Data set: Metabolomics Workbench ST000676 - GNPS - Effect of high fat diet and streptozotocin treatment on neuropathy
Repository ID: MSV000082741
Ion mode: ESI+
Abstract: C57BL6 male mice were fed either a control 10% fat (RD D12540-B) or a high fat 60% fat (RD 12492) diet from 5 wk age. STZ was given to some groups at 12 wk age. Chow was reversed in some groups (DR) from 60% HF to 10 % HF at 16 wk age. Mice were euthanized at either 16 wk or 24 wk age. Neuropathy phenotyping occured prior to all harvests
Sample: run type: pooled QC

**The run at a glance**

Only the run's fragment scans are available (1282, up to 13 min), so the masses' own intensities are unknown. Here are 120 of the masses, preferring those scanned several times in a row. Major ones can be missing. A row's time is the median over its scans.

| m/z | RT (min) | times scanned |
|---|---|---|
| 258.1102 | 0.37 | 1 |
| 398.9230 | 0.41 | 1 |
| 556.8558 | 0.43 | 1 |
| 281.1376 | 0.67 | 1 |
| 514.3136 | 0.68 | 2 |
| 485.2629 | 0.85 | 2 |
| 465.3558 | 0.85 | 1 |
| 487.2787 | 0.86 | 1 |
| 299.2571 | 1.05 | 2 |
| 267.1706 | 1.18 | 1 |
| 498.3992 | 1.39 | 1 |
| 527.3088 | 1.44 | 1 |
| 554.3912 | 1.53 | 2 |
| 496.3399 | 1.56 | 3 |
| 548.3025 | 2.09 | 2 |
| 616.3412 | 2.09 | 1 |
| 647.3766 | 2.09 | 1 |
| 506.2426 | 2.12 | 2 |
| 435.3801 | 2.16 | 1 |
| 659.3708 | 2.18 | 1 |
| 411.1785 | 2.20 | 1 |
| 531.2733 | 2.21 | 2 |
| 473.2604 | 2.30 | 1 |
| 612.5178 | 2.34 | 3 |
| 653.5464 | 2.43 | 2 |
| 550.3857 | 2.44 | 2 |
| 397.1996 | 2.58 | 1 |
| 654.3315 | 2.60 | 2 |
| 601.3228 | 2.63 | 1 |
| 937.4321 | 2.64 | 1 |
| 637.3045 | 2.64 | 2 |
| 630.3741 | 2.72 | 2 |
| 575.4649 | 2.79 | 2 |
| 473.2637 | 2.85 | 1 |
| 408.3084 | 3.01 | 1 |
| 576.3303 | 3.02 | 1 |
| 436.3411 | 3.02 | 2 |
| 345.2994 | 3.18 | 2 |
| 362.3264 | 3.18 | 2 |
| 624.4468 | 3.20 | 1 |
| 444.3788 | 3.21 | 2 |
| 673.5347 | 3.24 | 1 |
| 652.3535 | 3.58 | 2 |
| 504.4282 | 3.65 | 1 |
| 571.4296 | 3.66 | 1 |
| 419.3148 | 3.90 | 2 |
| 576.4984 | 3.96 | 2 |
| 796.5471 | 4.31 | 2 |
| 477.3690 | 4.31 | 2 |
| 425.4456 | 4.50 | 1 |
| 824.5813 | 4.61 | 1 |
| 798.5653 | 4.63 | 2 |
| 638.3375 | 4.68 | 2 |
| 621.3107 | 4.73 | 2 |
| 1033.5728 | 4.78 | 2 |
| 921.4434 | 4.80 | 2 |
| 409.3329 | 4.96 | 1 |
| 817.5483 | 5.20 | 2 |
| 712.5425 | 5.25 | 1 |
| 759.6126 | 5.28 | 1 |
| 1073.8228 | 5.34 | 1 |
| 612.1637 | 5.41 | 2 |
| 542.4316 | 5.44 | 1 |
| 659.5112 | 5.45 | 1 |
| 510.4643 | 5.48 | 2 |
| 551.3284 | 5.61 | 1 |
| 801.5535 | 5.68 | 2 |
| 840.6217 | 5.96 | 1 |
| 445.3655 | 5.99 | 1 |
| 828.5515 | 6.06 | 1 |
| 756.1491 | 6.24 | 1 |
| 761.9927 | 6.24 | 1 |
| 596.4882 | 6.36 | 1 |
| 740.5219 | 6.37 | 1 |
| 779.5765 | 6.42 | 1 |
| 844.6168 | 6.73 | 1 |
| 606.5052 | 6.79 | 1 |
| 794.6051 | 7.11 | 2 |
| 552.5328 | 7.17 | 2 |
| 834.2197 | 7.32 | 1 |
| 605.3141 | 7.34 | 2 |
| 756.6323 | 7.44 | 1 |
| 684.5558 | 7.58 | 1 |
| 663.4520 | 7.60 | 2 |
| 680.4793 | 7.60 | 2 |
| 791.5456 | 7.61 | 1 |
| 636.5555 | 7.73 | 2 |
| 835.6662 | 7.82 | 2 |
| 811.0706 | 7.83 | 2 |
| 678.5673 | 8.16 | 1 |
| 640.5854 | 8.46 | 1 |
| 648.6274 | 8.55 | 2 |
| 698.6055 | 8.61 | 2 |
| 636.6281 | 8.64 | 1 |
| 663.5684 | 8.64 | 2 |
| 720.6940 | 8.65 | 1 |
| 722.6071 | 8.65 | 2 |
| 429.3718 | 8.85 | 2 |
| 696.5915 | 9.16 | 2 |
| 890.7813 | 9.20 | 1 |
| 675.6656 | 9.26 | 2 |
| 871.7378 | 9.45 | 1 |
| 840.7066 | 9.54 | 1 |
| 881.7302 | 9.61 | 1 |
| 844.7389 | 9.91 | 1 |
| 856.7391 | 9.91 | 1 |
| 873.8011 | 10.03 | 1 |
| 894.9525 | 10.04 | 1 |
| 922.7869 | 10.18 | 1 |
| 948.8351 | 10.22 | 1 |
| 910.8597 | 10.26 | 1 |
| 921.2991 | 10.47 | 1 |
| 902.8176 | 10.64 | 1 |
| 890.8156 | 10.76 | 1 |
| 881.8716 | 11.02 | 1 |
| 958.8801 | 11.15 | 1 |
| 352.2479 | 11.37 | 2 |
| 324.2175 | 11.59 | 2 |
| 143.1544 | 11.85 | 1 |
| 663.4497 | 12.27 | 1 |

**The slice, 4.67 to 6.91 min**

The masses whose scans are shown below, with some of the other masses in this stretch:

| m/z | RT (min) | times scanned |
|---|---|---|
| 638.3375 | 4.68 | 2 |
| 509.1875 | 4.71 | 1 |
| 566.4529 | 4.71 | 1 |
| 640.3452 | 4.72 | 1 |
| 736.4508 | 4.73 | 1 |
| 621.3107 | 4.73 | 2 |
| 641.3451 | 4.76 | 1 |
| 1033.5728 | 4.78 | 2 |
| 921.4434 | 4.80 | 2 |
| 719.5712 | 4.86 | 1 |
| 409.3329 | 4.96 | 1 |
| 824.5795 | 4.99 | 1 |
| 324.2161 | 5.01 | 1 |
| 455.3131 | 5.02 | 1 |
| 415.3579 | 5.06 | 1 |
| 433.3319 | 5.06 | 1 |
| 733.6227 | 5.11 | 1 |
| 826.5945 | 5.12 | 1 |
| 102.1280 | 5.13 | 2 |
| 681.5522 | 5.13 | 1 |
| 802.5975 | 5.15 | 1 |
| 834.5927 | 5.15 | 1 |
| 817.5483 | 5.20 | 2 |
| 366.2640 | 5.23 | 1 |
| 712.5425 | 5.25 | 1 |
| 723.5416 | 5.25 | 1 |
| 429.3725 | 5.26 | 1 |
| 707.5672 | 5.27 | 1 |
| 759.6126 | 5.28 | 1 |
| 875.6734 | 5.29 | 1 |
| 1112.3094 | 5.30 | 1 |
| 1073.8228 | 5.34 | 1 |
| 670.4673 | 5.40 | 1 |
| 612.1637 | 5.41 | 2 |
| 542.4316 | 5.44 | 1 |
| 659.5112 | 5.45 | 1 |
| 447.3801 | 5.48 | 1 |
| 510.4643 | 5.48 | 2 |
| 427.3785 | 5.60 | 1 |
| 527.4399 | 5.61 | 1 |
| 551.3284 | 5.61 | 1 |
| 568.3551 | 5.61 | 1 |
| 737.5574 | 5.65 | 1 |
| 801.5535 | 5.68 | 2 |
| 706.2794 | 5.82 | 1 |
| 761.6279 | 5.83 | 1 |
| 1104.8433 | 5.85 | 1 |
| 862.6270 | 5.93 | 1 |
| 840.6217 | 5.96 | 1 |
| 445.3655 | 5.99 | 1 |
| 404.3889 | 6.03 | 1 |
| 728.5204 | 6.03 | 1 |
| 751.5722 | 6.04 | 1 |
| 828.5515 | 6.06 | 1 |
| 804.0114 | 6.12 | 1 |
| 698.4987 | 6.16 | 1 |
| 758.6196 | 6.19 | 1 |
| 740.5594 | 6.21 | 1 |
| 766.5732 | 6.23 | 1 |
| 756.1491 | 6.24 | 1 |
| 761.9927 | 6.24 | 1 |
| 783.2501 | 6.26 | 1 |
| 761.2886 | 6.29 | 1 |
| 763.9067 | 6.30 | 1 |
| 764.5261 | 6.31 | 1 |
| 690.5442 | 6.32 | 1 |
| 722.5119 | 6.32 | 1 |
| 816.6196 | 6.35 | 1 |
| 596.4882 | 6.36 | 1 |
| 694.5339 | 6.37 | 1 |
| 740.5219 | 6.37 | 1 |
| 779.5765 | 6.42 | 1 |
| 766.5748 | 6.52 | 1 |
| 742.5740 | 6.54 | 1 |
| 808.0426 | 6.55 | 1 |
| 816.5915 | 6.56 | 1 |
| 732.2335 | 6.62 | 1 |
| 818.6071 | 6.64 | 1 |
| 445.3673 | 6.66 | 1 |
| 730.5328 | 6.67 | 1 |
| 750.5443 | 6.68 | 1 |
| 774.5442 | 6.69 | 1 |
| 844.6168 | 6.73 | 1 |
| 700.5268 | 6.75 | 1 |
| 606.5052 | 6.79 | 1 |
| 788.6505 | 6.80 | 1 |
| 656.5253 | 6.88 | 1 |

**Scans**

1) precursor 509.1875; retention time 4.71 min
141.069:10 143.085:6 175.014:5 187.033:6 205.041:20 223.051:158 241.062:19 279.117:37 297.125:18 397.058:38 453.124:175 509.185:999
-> Likely metal adduct ion. (p = 0.66)

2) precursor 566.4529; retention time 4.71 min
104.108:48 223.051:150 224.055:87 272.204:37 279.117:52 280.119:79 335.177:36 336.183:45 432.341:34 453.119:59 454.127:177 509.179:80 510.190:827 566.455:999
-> Tentative composition C30H65NO6P+.

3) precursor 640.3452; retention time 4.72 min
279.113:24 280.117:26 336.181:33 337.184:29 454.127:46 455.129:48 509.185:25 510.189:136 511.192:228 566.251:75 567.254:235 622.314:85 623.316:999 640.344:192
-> Losses from the precursor: NH3 to 623.316. No formula scored well. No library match.

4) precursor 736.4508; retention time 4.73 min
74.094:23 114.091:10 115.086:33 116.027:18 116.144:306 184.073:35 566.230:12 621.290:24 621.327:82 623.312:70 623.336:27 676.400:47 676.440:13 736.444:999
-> By mass alone: 116.144 C7H18N+, 115.086 C5H11N2O+. No formula scored well. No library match.

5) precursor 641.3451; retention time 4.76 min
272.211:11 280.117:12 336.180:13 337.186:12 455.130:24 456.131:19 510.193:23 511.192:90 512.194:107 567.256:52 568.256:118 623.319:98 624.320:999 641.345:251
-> Losses from the precursor: NH3 to 624.320. Formula candidates: C35H49N2O9+, score 0.24; C30H54N2NaO9S+, score 0.09; C35H50ClN4O5+, score 0.09. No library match.

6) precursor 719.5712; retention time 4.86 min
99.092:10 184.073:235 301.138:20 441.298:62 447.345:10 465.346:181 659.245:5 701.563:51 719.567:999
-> Losses from the precursor: H2O to 701.563. Assigned ions: 465.346 C23H50N2O5P+, 184.073 C5H15NO4P+. Ion C39H80N2O7P+, likely [M+H]+ of C39H79N2O7P; structure open. (p = 0.90)

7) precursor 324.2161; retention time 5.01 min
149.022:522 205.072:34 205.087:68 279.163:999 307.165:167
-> Tentative composition C18H30NO4+. This scan alone may not settle the call.

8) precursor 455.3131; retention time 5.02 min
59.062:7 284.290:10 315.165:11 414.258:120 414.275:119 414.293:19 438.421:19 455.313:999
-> Composition C27H44NaO4+; not identified further. Another ion of the same compound would help confirm this.

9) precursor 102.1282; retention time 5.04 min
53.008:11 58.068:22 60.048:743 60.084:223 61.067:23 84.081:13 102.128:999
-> Tentative composition C6H16N+.

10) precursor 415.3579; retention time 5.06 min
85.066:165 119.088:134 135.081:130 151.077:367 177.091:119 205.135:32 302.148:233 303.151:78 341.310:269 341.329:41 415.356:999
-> Composition C28H47O2+; not identified further. This scan alone may not settle the call.

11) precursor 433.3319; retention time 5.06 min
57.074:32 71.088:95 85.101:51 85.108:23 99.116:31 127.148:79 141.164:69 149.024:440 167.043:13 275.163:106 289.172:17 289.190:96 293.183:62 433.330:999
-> Ion C27H45O4+, likely [M+H]+ of C27H44O4; structure open. (p = 0.96) Class: Benzene and substituted derivatives.

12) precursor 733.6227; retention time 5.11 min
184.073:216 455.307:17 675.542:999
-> Peaks explained: 675.542 C37H76N2O6P+, 184.073 C5H15NO4P+. Tentatively the lipid SM 36:0;O2 (C41H85N2O6P, [M+H]+). (p = 0.68)

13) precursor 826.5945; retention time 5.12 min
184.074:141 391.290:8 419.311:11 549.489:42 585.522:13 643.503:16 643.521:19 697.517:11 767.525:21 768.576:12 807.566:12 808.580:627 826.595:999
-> Losses from the precursor: H2O to 808.580. Assigned ions: 808.580 C46H83NO8P+, 549.489 C35H65O4+, 184.074 C5H15NO4P+. Ion C46H85NO9P+, likely [M+H]+ of C46H84NO9P; structure open. (p = 0.74)

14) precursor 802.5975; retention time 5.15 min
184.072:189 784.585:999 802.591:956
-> Losses from the precursor: H2O to 784.585. Probably PC 36:2;O, C44H84NO9P, as [M+H]+. This scan alone may not settle the call. (p = 0.73)

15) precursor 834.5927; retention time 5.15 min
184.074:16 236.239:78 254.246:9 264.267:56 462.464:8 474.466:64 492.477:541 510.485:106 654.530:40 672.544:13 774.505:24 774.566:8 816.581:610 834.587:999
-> Losses from the precursor: H2O to 816.581, C12H20O10 to 510.485. Peaks explained: 816.581 C44H82NO12+, 510.485 C32H64NO3+, 492.477 C32H62NO2+, 474.466 C32H60NO+, 264.267 C18H34N+, 236.239 C16H30N+. Tentatively the lipid Hex2Cer 32:1;O2 (C44H83NO13, [M+H]+). (p = 0.57)

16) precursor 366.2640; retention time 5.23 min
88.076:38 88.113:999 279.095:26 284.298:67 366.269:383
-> Tentative composition C21H36NO4+. (p = 0.85)

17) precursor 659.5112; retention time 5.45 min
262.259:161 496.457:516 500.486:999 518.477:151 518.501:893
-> Ion C36H72N2O6P+, likely [M+H]+ of C36H71N2O6P; structure open. (p = 0.90) Class: Organic phosphoric acids and derivatives.

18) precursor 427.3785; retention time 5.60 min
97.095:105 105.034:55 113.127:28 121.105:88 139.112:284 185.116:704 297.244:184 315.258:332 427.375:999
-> Fragment formulas: 297.244 C18H33O3+, 185.116 C10H17O3+, 139.112 C9H15O+. Ion C26H51O4+, likely [M+H]+ of C26H50O4; structure open. (p = 0.98) Class: Fatty Acyls.

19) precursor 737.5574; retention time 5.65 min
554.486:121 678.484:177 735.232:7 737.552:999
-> Losses from the precursor: C3H9N to 678.484. Ion C40H79N2NaO6P+, likely [M+Na]+ of C40H79N2O6P; structure open. (p = 0.99)

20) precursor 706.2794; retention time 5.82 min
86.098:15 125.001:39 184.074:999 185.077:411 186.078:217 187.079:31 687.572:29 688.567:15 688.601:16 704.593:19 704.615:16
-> No formula scored well. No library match.

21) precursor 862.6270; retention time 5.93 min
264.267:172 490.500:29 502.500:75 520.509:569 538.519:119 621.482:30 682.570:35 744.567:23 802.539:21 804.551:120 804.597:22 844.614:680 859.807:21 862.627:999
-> Losses from the precursor: H2O to 844.614, C12H20O10 to 538.519. Tentatively the lipid Hex2Cer 34:1;O2 (C46H87NO13, [M+H]+). (p = 0.66)

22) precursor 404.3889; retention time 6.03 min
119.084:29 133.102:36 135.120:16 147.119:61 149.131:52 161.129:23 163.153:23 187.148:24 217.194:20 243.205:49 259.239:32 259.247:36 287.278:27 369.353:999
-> Losses from the precursor: H2O + NH3 to 369.353. Formula candidates: C27H50NO+, score 0.78. If right, neutral C27H49NO, [M+H]+. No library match.

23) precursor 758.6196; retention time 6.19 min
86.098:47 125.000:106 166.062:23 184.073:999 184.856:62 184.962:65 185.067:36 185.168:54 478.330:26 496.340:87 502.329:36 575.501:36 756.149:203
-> Ion C42H85N3O6P+, likely [M+NH4]+ of C42H81N2O6P; structure open. (p = 0.81)

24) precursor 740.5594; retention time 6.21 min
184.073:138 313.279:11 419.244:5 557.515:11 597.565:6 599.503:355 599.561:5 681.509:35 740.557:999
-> Composition C42H79NO7P+; not identified further. (p = 0.91)

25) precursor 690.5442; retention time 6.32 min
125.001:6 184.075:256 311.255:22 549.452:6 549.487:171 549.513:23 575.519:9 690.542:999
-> Peaks explained: 549.487 C35H65O4+, 184.075 C12H10NO+. [M+H]+ of PC O-30:1, C38H76NO7P (rule-based lipid annotation).

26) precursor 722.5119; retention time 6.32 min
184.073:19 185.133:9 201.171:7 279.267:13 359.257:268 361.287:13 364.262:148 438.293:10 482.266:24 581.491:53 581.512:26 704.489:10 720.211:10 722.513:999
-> Composition C41H73NO7P+; not identified further. (p = 1.00) Class: Glycerophospholipids.

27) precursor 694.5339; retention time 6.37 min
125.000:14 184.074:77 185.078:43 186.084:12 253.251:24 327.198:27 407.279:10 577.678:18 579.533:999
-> Tentative composition C37H77NO8P+.

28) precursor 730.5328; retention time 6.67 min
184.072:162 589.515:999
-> Fragment formulas: 589.515 C38H69O4+, 184.072 C5H15NO4P+. Composition C40H77NO8P+; not identified further. (p = 0.98) Class: Glycerophospholipids.

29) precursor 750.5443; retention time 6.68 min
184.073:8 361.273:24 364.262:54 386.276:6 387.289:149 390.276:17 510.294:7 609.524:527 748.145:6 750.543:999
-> Ion C43H77NO7P+, likely [M+H]+ of C43H76NO7P; structure open. (p = 0.99) Class: Glycerophospholipids.

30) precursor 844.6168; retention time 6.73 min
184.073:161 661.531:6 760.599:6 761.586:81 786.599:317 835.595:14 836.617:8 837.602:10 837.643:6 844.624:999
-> Tentative composition C48H88NNaO7P+. This scan alone may not settle the call.

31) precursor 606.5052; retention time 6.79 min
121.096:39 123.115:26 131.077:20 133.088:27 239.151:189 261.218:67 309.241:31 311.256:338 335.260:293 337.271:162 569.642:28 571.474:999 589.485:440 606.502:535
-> Formula candidates: C37H68NO5+, score 0.15. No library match.

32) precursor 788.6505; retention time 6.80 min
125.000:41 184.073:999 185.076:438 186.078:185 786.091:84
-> Fragments: 184.073 C5H15NO4P+, 125.000 C2H6O4P+. ether phosphatidylcholine; PC O-37:1; C45H90NO7P; [M+H]+. Sum composition; the individual chains are not resolved.

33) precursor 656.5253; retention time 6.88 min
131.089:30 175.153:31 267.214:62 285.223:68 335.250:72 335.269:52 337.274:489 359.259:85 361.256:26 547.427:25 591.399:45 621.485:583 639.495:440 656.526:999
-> Fragment formulas: 639.495 C41H67O5+, 621.485 C41H65O4+, 359.259 C23H35O3+, 337.274 C21H37O3+. diacylglycerol; DG 18:2_20:5; C41H66O5; [M+NH4]+. Double-bond positions are not determined.

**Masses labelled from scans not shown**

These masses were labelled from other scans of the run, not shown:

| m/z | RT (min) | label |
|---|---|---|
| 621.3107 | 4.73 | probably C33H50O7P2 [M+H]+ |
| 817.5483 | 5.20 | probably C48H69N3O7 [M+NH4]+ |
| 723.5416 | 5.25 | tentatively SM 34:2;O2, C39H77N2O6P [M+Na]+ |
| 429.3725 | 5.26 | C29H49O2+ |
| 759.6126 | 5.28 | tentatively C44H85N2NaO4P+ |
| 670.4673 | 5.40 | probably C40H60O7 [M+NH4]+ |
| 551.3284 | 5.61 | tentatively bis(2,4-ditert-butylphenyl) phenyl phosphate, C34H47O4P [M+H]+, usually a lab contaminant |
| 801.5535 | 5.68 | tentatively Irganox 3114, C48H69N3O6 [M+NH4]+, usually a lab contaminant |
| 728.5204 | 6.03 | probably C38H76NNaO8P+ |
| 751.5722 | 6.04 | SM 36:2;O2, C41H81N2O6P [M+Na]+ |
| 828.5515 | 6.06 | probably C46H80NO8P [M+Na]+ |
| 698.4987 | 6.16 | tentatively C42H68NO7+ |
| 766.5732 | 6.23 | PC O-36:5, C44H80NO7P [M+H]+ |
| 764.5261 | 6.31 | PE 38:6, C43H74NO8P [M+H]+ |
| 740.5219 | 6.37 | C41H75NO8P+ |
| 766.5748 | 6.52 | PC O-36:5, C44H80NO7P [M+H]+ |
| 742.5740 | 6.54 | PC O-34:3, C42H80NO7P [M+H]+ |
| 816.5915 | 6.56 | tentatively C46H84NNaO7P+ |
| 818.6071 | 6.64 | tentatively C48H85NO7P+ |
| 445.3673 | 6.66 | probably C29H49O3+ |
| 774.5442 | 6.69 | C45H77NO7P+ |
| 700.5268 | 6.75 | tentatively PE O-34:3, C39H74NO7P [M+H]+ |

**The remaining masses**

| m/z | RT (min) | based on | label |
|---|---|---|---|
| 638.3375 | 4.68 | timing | probably [M+NH4]+ of the molecule that gives 621.3107 (C33H50O7P2) |
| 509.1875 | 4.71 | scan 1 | probably a metal adduct ion |
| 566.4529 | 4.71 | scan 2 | tentatively C30H65NO6P+ |
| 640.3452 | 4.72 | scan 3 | unlabelled |
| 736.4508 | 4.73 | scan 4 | unlabelled |
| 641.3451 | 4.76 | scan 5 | unlabelled |
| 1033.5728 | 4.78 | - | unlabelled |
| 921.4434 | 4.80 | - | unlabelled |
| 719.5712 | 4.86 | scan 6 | probably C39H79N2O7P [M+H]+ |
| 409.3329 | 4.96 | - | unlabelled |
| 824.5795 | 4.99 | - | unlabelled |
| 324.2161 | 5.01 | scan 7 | tentatively C18H30NO4+ |
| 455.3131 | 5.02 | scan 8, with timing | probably [M+Na]+ of the molecule that gives 433.3319 (C27H44O4) |
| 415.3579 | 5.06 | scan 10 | probably C28H47O2+ |
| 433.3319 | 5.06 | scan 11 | probably C27H44O4 [M+H]+ |
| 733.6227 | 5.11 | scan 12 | tentatively SM 36:0;O2, C41H85N2O6P [M+H]+ |
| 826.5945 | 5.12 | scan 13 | probably C46H84NO9P [M+H]+ |
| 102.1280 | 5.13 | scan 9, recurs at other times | tentatively C6H16N+ (perhaps background, or a peak's tail) |
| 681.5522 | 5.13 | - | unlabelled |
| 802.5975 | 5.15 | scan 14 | likely PC 36:2;O, C44H84NO9P [M+H]+ |
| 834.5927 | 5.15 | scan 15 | tentatively Hex2Cer 32:1;O2, C44H83NO13 [M+H]+ |
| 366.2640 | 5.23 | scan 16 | tentatively C21H36NO4+ |
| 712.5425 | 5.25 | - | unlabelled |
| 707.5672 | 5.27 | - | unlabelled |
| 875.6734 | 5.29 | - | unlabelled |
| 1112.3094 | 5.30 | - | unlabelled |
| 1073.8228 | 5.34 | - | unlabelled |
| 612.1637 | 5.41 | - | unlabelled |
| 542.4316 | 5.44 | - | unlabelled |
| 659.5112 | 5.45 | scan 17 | probably C36H71N2O6P [M+H]+ |
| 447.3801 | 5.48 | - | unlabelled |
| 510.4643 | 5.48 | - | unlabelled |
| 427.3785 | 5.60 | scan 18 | probably C26H50O4 [M+H]+ |
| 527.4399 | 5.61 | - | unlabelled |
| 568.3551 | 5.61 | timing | probably [M+NH4]+ of the molecule that gives 551.3284 (tentatively bis(2,4-ditert-butylphenyl) phenyl phosphate), usually a lab contaminant |
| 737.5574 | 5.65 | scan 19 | probably C40H79N2O6P [M+Na]+ |
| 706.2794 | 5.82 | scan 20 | unlabelled |
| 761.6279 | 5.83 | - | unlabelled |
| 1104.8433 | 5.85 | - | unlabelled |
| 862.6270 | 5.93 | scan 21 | tentatively Hex2Cer 34:1;O2, C46H87NO13 [M+H]+ |
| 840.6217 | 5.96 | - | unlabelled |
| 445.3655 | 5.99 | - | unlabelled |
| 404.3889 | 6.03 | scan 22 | unlabelled |
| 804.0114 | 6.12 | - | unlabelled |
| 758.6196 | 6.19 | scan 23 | probably C42H81N2O6P [M+NH4]+ |
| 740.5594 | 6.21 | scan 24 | C42H79NO7P+ |
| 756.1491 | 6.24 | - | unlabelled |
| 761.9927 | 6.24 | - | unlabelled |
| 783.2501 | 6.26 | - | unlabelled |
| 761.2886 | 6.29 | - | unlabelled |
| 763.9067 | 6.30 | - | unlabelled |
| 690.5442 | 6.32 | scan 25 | PC O-30:1, C38H76NO7P [M+H]+ |
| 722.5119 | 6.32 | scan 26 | C41H73NO7P+ |
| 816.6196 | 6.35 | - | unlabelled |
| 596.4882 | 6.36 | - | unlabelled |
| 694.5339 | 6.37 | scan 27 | tentatively C37H77NO8P+ |
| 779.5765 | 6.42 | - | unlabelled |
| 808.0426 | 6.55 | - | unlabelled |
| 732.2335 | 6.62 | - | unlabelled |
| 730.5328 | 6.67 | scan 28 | C40H77NO8P+ |
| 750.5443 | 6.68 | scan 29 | probably C43H76NO7P [M+H]+ |
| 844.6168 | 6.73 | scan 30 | tentatively C48H88NNaO7P+ |
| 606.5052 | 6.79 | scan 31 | unlabelled |
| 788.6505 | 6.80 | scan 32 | PC O-37:1, C45H90NO7P [M+H]+ |
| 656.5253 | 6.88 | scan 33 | DG 18:2_20:5, C41H66O5 [M+NH4]+ |

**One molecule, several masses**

- At 4.73 min, 2 masses probably come from one molecule, C33H50O7P2: 621.3107 [M+H]+ and 638.3375 [M+NH4]+.
- At 5.06 min, 2 masses probably come from one molecule, C27H44O4: 433.3319 [M+H]+ and 455.3131 [M+Na]+.
- At 5.61 min, 2 masses probably come from one molecule, tentatively bis(2,4-ditert-butylphenyl) phenyl phosphate (C34H47O4P), usually a lab contaminant: 551.3284 [M+H]+ and 568.3551 [M+NH4]+.